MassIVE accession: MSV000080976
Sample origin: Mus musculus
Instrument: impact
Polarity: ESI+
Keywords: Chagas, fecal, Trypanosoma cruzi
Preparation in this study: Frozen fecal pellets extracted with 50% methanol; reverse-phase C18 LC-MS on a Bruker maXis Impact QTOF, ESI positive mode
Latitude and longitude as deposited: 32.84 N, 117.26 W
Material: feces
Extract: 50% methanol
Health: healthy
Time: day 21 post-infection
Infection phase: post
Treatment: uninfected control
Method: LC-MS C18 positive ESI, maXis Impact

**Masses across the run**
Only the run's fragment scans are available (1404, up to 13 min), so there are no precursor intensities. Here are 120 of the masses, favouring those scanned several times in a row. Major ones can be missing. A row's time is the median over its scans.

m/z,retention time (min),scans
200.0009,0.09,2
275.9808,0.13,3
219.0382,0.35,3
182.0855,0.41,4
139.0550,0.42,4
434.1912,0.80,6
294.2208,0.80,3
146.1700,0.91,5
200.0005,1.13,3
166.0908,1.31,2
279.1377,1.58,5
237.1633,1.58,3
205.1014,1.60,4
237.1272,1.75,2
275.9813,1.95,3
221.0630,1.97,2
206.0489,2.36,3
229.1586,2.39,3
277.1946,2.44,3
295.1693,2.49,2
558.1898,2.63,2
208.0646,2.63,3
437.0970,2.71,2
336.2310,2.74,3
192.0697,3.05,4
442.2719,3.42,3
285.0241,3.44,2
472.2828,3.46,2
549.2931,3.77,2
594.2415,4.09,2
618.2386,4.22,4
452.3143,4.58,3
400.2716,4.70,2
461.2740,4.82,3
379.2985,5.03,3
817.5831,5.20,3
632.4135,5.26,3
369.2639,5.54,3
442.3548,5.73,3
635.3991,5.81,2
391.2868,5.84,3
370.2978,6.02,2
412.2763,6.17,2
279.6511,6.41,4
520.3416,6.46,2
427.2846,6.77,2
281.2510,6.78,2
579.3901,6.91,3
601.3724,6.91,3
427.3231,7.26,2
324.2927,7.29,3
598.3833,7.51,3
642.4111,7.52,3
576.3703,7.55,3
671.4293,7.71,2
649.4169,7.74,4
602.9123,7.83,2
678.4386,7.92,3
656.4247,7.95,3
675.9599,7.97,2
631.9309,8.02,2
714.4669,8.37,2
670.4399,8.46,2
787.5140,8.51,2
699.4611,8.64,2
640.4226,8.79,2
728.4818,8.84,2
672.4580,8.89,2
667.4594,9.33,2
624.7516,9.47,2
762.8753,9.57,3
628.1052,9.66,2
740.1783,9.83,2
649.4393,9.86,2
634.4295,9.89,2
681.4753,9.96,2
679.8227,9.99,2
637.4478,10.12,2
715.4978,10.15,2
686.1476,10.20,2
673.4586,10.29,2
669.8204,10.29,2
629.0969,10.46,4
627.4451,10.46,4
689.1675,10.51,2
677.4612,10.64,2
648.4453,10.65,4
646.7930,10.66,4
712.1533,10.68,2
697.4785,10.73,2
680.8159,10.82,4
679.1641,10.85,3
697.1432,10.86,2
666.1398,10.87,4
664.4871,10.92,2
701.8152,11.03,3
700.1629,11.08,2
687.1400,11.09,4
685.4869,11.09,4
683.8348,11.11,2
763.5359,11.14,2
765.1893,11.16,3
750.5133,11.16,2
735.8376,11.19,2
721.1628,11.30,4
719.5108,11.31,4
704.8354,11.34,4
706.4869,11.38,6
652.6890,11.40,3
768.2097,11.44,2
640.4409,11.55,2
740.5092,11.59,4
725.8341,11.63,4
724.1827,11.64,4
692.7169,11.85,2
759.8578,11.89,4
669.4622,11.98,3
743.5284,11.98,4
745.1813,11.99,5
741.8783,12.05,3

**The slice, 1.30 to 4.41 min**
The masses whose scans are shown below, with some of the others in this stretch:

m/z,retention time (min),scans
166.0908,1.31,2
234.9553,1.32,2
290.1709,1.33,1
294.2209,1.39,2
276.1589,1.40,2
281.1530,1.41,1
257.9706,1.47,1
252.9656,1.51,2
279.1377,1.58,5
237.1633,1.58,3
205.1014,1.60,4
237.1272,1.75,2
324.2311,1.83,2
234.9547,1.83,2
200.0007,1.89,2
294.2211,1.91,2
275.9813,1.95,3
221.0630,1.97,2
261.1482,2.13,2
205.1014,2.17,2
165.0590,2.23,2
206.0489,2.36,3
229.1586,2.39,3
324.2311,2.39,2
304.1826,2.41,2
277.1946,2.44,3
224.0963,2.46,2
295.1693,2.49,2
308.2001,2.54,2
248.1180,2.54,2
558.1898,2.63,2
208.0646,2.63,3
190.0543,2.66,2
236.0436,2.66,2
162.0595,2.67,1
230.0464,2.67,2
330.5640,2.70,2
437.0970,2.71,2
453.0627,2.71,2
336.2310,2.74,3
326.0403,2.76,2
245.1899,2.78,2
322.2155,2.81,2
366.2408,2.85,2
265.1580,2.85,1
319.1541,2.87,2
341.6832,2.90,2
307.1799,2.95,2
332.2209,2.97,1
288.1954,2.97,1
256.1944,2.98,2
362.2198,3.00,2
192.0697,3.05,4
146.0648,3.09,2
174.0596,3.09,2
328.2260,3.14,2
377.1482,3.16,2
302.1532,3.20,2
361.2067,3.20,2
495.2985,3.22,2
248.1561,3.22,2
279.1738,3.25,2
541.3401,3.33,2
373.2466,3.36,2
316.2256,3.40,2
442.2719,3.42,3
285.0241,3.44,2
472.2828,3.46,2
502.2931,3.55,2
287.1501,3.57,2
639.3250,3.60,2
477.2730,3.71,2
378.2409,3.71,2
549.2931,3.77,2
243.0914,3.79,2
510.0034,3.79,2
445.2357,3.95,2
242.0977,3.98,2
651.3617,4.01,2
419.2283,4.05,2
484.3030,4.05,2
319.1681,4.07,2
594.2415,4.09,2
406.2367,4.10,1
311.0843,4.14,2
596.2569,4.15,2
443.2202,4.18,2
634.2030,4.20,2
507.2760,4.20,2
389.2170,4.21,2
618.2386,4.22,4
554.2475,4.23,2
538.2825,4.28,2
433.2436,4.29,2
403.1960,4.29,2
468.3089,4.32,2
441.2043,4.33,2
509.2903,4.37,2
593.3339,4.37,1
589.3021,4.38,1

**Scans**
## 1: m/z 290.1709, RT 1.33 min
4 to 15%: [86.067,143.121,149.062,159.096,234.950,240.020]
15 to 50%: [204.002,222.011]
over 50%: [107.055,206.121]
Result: Ion formula probably C12H24N3O5+. A better scan would help confirm this. Much of the strong signal is not assigned to this ion.

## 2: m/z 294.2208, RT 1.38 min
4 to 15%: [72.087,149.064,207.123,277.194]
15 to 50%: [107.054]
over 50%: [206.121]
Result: Ion formula probably C16H28N3O2+. Much of the strong signal is not assigned to this ion.

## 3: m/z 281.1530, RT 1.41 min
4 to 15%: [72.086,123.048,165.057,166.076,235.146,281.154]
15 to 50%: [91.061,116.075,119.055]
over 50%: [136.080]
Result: C14H21N2O4+; most likely C14H20N2O4 as [M+H]+. No structure assigned. Much of the strong signal is not assigned to this ion.

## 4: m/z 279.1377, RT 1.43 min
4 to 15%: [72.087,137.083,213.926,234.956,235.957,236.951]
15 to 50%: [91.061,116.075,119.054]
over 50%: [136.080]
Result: Ion formula probably C14H19N2O4+. A better scan would help confirm this. Much of the strong signal is not assigned to this ion.

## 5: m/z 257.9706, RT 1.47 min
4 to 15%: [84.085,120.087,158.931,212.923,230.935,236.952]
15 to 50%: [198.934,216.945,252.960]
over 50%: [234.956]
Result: Likely inorganic or metal-containing ion. (p = 0.80)

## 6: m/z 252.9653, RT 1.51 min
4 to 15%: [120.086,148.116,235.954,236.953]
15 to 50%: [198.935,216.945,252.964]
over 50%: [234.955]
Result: Likely inorganic or metal-containing ion. (p = 0.80)

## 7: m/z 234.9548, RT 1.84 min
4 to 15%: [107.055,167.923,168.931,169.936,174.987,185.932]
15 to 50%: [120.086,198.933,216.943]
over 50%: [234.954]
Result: Likely inorganic or metal-containing ion. (p = 0.80)

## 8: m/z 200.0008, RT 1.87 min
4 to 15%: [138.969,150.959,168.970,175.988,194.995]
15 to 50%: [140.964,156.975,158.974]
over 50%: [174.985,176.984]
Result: Likely inorganic or metal-containing ion. (p = 0.80)

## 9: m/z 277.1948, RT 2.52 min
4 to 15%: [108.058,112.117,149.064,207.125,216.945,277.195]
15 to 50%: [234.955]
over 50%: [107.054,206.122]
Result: Ion formula probably C16H25N2O2+. Possibly formed in the source. Much of the strong signal is not assigned to this ion.

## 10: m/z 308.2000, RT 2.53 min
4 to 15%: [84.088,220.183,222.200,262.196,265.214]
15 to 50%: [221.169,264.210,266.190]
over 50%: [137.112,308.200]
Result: Ion formula probably C16H26N3O3+. A better scan would help confirm this.

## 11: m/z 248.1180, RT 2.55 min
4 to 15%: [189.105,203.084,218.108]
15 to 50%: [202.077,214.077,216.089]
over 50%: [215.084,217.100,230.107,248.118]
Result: Losses from the precursor: H2O to 230.107, CH2O to 218.108, C2H6O to 202.077. Formula: undetermined. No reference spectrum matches.

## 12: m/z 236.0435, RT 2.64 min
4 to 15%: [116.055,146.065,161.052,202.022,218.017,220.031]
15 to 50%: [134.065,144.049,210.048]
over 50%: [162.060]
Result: Tentative formulas, best first: C8H14NO3S2+, score 0.24. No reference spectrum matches.

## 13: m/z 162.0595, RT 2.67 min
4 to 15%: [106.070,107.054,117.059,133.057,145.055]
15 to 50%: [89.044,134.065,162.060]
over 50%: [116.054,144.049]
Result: C6H12NO2S+; most likely C6H11NO2S as [M+H]+. No structure assigned. A better scan would help confirm this. (p = 0.79).
Peak assignments: 106.070: C4H12NS+; 107.054: C4H11OS+; 116.054: C5H10NS+; 134.065: C5H12NOS+; 144.049: C6H10NOS+; 162.060: C6H12NO2S+ (precursor)

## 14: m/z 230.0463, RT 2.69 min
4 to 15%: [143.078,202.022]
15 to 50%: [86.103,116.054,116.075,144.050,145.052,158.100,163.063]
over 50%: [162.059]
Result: C7H13NNaO4S+; most likely C7H13NO4S as [M+Na]+. No structure assigned. This ion alone may not settle the call. (p = 0.77).
Peak assignments: 116.054: C5H10NS+; 144.050: C6H10NOS+; 145.052: C6H9O4+; 162.059: C6H12NO2S+

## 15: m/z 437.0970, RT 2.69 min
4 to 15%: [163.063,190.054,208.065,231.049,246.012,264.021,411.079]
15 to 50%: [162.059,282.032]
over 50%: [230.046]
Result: Ion formula probably C20H18N2NaO8+. (p = 0.87).
Peak assignments: 230.046: C12H8NO4+; 411.079: C18H16N2NaO8+

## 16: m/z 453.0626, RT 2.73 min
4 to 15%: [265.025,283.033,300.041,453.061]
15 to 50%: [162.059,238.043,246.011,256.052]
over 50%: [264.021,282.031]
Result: Tentative formulas, best first: C18H17N2O10S+, score 0.24. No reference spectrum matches.

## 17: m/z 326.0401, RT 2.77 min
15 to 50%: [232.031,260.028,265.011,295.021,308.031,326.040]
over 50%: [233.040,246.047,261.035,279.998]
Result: [M+H]+ of C11H11N5O3S2, probably Urothion, CSc1c(C(O)CO)sc2nc3nc(N)[nH]c(=O)c3nc12. (p = 0.79).
Chance of each structure for C11H11N5O3S2 [M+H]+: Urothion, CSc1c(C(O)CO)sc2nc3nc(N)[nH]c(=O)c3nc12 (0.79); not listed (0.21)
Peak assignments: 232.031: C9H6N5OS+; 246.047: C10H8N5OS+; 279.998: C9H6N5O2S2+; 308.031: C11H10N5O2S2+; 326.040: C11H12N5O3S2+ (precursor)

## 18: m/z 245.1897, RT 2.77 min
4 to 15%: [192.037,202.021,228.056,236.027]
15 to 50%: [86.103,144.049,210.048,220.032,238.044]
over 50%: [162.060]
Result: Ion formula probably C12H25N2O3+. A better scan would help confirm this. Much of the strong signal is not assigned to this ion.

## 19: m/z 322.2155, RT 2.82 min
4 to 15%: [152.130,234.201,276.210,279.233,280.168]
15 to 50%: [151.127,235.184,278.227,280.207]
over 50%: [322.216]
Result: Losses from the precursor: C2H2O to 280.207, C3H6 to 280.168, CO2 to 278.227, CH2O2 to 276.210. Formula: undetermined. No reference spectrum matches.

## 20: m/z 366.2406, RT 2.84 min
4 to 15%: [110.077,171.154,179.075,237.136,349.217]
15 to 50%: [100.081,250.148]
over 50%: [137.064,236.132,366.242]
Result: C19H32N3O4+; most likely C19H31N3O4 as [M+H]+. No structure assigned. (p = 0.76).
Peak assignments: 349.217: C19H29N2O4+; 366.242: C19H32N3O4+ (precursor)

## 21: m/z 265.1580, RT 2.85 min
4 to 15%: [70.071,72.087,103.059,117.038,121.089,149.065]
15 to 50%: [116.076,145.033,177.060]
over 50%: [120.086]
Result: C14H21N2O3+; most likely C14H20N2O3 as [M+H]+. No structure assigned. Much of the strong signal is not assigned to this ion.

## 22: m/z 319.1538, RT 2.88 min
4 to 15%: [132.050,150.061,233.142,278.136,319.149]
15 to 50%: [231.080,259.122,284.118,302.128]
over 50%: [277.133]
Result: Ion formula probably C14H19N6O3+. (p = 0.77).
Peak assignments: 233.142: C12H17N4O+; 259.122: C13H15N4O2+; 277.133: C13H17N4O3+; 284.118: C14H14N5O2+; 302.128: C14H16N5O3+

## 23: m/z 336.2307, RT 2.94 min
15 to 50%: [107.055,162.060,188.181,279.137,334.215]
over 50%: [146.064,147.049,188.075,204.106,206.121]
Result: Composition C18H30N3O3+; not identified further. A better scan would help confirm this. Much of the strong signal is not assigned to this ion.

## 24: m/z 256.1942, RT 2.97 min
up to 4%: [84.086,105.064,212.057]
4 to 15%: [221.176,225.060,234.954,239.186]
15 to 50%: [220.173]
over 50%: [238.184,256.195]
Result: Composition C14H26NO3+; not identified further. A better scan would help confirm this.

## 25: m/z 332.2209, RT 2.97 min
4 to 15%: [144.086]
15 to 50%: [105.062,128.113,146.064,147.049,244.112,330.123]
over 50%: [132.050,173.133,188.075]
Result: C15H30N3O5+; most likely C15H29N3O5 as [M+H]+. No structure assigned. Much of the strong signal is not assigned to this ion.

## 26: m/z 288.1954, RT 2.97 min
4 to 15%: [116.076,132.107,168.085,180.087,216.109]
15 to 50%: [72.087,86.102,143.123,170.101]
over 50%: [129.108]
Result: C13H26N3O4+; most likely C13H25N3O4 as [M+H]+. No structure assigned. Much of the strong signal is not assigned to this ion.

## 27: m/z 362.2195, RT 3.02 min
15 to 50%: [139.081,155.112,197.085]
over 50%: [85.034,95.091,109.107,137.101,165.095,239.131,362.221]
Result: Ion formula probably C17H32NO7+. Much of the strong signal is not assigned to this ion.

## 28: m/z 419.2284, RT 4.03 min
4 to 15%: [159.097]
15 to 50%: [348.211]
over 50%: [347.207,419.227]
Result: C18H36NaO9+; most likely C18H36O9 as [M+Na]+. No structure assigned. (p = 0.87). Class: Carboxylic acids and derivatives.
Chance of each structure for C18H36O9 [M+Na]+: CCCOCCOCCOCCOCCOCCOCCOCCC(=O)O (0.06); O=C(O)CCOCCCOCCCOCCCOCCCOCC(O)CO (in silico) (0.04); CC(C)OCCOCCOCCOCCOCCOCCOCCC(=O)O (0.04); COCCOCCOCCOCCOCCCOCCCOCCC(=O)O (in silico) (0.03); not listed (0.83)

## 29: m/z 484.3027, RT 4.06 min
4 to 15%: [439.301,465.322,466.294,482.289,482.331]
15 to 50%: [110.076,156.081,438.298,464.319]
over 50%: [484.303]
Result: Losses from the precursor: H2O to 466.294, CH2O2 to 438.298. Formula: undetermined. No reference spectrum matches.

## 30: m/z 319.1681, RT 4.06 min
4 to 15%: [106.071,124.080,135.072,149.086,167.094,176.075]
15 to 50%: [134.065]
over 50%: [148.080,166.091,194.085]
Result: Composition C17H23N2O4+; not identified further. A better scan would help confirm this. Much of the strong signal is not assigned to this ion.

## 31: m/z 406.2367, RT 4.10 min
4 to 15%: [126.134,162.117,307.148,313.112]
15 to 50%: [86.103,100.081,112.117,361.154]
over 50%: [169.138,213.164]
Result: Ion formula probably C21H32N3O5+. A better scan would help confirm this. Much of the strong signal is not assigned to this ion.

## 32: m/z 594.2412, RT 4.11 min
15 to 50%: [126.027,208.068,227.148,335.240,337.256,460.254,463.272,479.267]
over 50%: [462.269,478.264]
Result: Ion formula probably C26H44NO10S2+. (p = 0.64). Class: Steroids and steroid derivatives.
Peak assignments: 227.148: C13H23OS+

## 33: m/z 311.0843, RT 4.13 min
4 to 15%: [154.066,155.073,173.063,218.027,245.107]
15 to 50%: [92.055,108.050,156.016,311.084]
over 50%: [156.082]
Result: [M+H]+ of C12H14N4O4S, probably Sulfadimethoxine, COc1cc(NS(=O)(=O)c2ccc(N)cc2)nc(OC)n1. (p = 0.78).
Chance of each structure for C12H14N4O4S [M+H]+: Sulfadimethoxine, COc1cc(NS(=O)(=O)c2ccc(N)cc2)nc(OC)n1 (0.78); sulphamoprine, COc1cc(OC)nc(NS(=O)(=O)c2ccc(N)cc2)n1 (0.09); Sulfadoxine, COc1ncnc(NS(=O)(=O)c2ccc(N)cc2)c1OC (0.05); not listed (0.08)
Peak assignments: 108.050: C3H10NOS+; 156.082: C11H10N+; 173.063: C8H13O2S+; 311.084: C12H15N4O4S+ (precursor)

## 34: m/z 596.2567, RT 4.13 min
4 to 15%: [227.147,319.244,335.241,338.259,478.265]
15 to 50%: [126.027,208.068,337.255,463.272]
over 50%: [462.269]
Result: [M+H]+ of C26H45NO10S2; a weak lead is 3-Sulfocholyltaurine, CC(CCC(=O)NCCS(=O)(=O)O)C1CCC2C3C(O)CC4CC(OS(=O)(=O)O)CCC4(C)C3CC(O)C12C or something close to it. (p = 0.52).
Chance of each structure for C26H45NO10S2 [M+H]+: 3-Sulfocholyltaurine, CC(CCC(=O)NCCS(=O)(=O)O)C1CCC2C3C(O)CC4CC(OS(=O)(=O)O)CCC4(C)C3CC(O)C12C (0.40); CC(CCC(=O)NCCS(=O)(=O)O)C1CCC2C3C(OS(=O)(=O)O)CC4CC(O)CCC4(C)C3CC(O)C12C (0.13); CC(CCC(=O)NCCS(=O)(=O)O)C1CCC2C3C(OS(=O)(=O)O)C(O)C4CC(O)CCC4(C)C3CCC12C (0.06); not listed (0.41)
Peak assignments: 227.147: C13H23OS+; 319.244: C24H31+

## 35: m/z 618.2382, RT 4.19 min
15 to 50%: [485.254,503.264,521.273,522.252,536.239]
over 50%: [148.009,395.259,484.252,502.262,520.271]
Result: Appears at about the same time as scan 34, and the two masses fit one molecule, C26H45NO10S2, as [M+H]+ there and [M+Na]+ here. [M+Na]+ of C26H45NO10S2; a weak lead is 3-Sulfocholyltaurine, CC(CCC(=O)NCCS(=O)(=O)O)C1CCC2C3C(O)CC4CC(OS(=O)(=O)O)CCC4(C)C3CC(O)C12C or something close to it. (p = 0.51). Class: Steroids and steroid derivatives.
Chance of each structure for C26H45NO10S2 [M+Na]+: 3-Sulfocholyltaurine, CC(CCC(=O)NCCS(=O)(=O)O)C1CCC2C3C(O)CC4CC(OS(=O)(=O)O)CCC4(C)C3CC(O)C12C (0.13); CC(CCC(=O)NCCS(=O)(=O)O)C1CCC2C3C(OS(=O)(=O)O)CC4CC(O)CCC4(C)C3CC(O)C12C (0.09); CC(CCC(=O)NCCS(=O)(=O)O)C1CCC2C3C(OS(=O)(=O)O)C(O)C4CC(O)CCC4(C)C3CCC12C (0.07); not listed (0.71)
Peak assignments: 520.271: C26H43NNaO6S+

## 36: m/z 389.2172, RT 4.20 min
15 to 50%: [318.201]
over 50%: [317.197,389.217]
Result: [M+Na]+ of C17H34O8; best candidate, uncertain: CCCCOCCOCCOCCOCCOCCOCCC(=O)O. A better scan would help confirm this. (p = 0.63).
Chance of each structure for C17H34O8 [M+Na]+: CCCCOCCOCCOCCOCCOCCOCCC(=O)O (0.63); not listed (0.37)

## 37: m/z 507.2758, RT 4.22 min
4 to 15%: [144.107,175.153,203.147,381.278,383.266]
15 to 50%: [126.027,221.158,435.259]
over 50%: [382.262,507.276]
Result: Ion formula probably C23H43N2O8S+. (p = 0.51).
Peak assignments: 203.147: C11H23OS+; 221.158: C11H25O2S+; 435.259: C20H39N2O6S+; 507.276: C23H43N2O8S+ (precursor)

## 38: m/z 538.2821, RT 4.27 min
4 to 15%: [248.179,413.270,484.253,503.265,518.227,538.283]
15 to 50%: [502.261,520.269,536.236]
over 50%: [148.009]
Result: Composition C26H45NNaO7S+; not identified further. Much of the strong signal is not assigned to this ion.

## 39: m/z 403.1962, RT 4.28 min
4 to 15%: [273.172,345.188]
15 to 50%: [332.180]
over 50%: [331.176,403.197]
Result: C17H32NaO9+; most likely C17H32O9 as [M+Na]+. No structure assigned. (p = 0.83). Class: Carboxylic acids and derivatives.
Chance of each structure for C17H32O9 [M+Na]+: C=CCOCCOCCOCCOCCOCCOCCOCC(=O)O (0.21); C=COCCOCCOCCOCCOCCOCCOCCC(=O)O (0.13); C=CC(=O)OCCOCCOCCOCCOCCOCCOCCO (0.04); not listed (0.62)
Peak assignments: 273.172: C14H25O5+; 345.188: C15H30NaO7+; 403.197: C17H32NaO9+ (precursor)

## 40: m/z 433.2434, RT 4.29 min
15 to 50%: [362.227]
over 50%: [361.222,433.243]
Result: C19H38NaO9+; most likely C19H38O9 as [M+Na]+. No structure assigned. (p = 0.71).
Chance of each structure for C19H38O9 [M+Na]+: CCCCOCCOCCOCCOCCOCCOCCOCCC(=O)O (0.23); not listed (0.77)

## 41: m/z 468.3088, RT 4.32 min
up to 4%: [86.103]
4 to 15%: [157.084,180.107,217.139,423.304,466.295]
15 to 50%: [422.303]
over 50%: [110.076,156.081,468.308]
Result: C24H42N3O6+; most likely C24H41N3O6 as [M+H]+. No structure assigned. A better scan would help confirm this. (p = 0.74).
Peak assignments: 156.081: C11H10N+; 422.303: C23H40N3O4+; 468.308: C24H42N3O6+ (precursor)

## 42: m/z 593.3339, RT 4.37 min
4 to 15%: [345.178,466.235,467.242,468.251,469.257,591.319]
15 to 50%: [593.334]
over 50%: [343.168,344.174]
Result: C33H45N4O6+; most likely C33H44N4O6 as [M+H]+. No structure assigned. (p = 0.88). Class: Tetrapyrroles and derivatives.
Chance of each structure for C33H44N4O6 [M+H]+: CCC1=C(C)C(=O)NC1CC1=NC(=Cc2[nH]c(CC3NC(=O)C(CC)C3C)c(C)c2CCC(=O)O)C(CCC(=O)O)=C1C (in silico) (0.12); CCC=C(C)C(Cc1[nH]c(C=C2N=C(CC3NC(=O)C(C)=C3CC)C(C)=C2CCC(=O)O)c(CCC(=O)O)c1C)NC=O (0.04); not listed (0.84)
Peak assignments: 466.235: C26H32N3O5+; 467.242: C28H35O6+; 468.251: C26H34N3O5+; 469.257: C28H37O6+; 593.334: C33H45N4O6+ (precursor)

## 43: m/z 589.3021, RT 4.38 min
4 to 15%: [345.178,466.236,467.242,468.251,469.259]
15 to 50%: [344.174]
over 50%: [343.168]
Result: [M+H]+ of C33H40N4O6; best candidate, uncertain: C=CC1=C(C)C(CC2=NC(=Cc3[nH]c(CC4NC(=O)C(C)=C4CC)c(C)c3CCC(=O)O)C(CCC(=O)O)=C2C)NC1=O. (p = 0.55). Class: Tetrapyrroles and derivatives.
Chance of each structure for C33H40N4O6 [M+H]+: C=CC1=C(C)C(CC2=NC(=Cc3[nH]c(CC4NC(=O)C(C)=C4CC)c(C)c3CCC(=O)O)C(CCC(=O)O)=C2C)NC1=O (0.55); not listed (0.45)
Peak assignments: 468.251: C26H34N3O5+

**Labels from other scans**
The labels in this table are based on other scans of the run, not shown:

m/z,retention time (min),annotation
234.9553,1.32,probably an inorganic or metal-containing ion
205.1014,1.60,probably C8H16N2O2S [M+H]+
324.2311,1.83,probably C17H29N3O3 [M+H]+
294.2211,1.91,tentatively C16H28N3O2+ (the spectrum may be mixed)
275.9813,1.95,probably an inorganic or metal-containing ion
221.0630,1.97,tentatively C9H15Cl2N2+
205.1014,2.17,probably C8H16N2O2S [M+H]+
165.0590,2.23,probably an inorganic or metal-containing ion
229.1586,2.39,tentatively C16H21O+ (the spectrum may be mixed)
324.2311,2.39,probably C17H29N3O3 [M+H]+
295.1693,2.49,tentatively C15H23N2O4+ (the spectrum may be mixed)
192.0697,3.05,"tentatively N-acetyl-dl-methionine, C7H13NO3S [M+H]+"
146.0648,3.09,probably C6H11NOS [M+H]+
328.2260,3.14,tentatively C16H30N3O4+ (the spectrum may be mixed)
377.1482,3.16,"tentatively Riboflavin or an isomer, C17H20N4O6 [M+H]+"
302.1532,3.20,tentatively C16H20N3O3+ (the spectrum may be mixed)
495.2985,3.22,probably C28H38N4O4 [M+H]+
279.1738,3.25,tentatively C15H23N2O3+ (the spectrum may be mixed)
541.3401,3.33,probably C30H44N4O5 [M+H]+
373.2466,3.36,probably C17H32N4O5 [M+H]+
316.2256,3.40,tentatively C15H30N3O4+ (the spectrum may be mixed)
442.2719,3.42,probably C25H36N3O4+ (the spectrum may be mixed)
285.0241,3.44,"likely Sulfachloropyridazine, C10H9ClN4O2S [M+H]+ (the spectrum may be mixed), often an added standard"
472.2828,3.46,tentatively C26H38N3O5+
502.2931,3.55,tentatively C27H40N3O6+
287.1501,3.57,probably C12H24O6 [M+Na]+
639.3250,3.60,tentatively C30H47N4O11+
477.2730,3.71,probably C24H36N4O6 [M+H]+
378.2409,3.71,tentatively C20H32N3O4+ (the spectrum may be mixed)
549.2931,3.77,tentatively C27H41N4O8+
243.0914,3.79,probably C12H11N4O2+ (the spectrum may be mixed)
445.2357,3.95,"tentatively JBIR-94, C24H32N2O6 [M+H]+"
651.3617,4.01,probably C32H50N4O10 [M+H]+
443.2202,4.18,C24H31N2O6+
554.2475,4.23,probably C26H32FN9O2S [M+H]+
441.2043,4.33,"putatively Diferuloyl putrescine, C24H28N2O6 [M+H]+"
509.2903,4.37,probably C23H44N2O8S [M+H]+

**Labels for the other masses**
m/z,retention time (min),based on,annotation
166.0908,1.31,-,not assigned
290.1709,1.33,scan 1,tentatively C12H24N3O5+ (the spectrum may be mixed)
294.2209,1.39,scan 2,tentatively C16H28N3O2+ (the spectrum may be mixed)
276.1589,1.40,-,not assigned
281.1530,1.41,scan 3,probably C14H20N2O4 [M+H]+ (the spectrum may be mixed)
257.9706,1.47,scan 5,probably an inorganic or metal-containing ion
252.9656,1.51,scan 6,probably an inorganic or metal-containing ion
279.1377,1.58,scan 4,tentatively C14H19N2O4+ (the spectrum may be mixed)
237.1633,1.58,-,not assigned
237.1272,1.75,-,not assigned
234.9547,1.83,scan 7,probably an inorganic or metal-containing ion
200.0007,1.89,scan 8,probably an inorganic or metal-containing ion
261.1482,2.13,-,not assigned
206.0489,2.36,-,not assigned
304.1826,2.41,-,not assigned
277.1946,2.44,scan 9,tentatively C16H25N2O2+ (the spectrum may be mixed)
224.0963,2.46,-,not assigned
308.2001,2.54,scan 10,tentatively C16H26N3O3+
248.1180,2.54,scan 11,not assigned
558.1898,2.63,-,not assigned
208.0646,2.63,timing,probably [M+H]+ of the molecule that gives 230.0464 (C7H13NO4S)
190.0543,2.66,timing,probably [M+H-H2O]+ of the molecule that gives 230.0464 (C7H13NO4S)
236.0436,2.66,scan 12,not assigned
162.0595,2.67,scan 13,probably C6H11NO2S [M+H]+
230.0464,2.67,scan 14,probably C7H13NO4S [M+Na]+
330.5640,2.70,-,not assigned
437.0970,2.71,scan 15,tentatively C20H18N2NaO8+
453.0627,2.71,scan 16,not assigned
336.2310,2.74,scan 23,probably C18H30N3O3+ (the spectrum may be mixed)
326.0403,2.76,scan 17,"likely Urothion, C11H11N5O3S2 [M+H]+"
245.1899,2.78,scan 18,tentatively C12H25N2O3+ (the spectrum may be mixed)
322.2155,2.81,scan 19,not assigned
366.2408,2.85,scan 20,probably C19H31N3O4 [M+H]+
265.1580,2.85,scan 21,probably C14H20N2O3 [M+H]+ (the spectrum may be mixed)
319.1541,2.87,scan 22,tentatively C14H19N6O3+
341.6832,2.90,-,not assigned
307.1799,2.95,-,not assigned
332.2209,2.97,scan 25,probably C15H29N3O5 [M+H]+ (the spectrum may be mixed)
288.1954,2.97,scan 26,probably C13H25N3O4 [M+H]+ (the spectrum may be mixed)
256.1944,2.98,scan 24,probably C14H26NO3+
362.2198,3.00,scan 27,tentatively C17H32NO7+ (the spectrum may be mixed)
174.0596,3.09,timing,probably [M+H-H2O]+ of the molecule that gives 192.0697 (tentatively N-acetyl-dl-methionine)
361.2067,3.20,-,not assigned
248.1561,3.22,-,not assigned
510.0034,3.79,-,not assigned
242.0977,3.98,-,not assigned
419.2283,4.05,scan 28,probably C18H36O9 [M+Na]+
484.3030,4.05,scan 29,not assigned
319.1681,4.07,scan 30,probably C17H23N2O4+ (the spectrum may be mixed)
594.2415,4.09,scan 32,tentatively C26H44NO10S2+
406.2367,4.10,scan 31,tentatively C21H32N3O5+ (the spectrum may be mixed)
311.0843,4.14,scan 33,"likely Sulfadimethoxine, C12H14N4O4S [M+H]+, often an added standard"
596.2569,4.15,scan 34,"tentatively 3-Sulfocholyltaurine or an isomer, C26H45NO10S2 [M+H]+"
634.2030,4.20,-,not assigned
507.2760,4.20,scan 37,tentatively C23H43N2O8S+
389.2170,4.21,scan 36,"tentatively CCCCOCCOCCOCCOCCOCCOCCC(=O)O, C17H34O8 [M+Na]+, usually a lab contaminant"
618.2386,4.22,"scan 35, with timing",probably [M+Na]+ of the molecule that gives 596.2569 (tentatively 3-Sulfocholyltaurine or an isomer)
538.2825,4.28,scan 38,probably C26H45NNaO7S+ (the spectrum may be mixed)
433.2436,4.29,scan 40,probably C19H38O9 [M+Na]+
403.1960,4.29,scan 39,probably C17H32O9 [M+Na]+
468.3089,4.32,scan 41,probably C24H41N3O6 [M+H]+
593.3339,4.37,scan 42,probably C33H44N4O6 [M+H]+
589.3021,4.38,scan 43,"tentatively C=CC1=C(C)C(CC2=NC(=Cc3[nH]c(CC4NC(=O)C(C)=C4CC)c(C)c3CCC(=O)O)C(CCC(=O)O)=C2C)NC1=O, C33H40N4O6 [M+H]+"

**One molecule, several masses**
- At 2.67 min, 3 masses probably come from one molecule, C7H13NO4S: 230.0464 [M+Na]+, 208.0646 [M+H]+ and 190.0543 [M+H-H2O]+.
- At 3.05 min, 2 masses probably come from one molecule, tentatively N-acetyl-dl-methionine (C7H13NO3S): 192.0697 [M+H]+ and 174.0596 [M+H-H2O]+.
- At 4.15 min, 2 masses probably come from one molecule, tentatively 3-Sulfocholyltaurine or an isomer (C26H45NO10S2): 596.2569 [M+H]+ and 618.2386 [M+Na]+.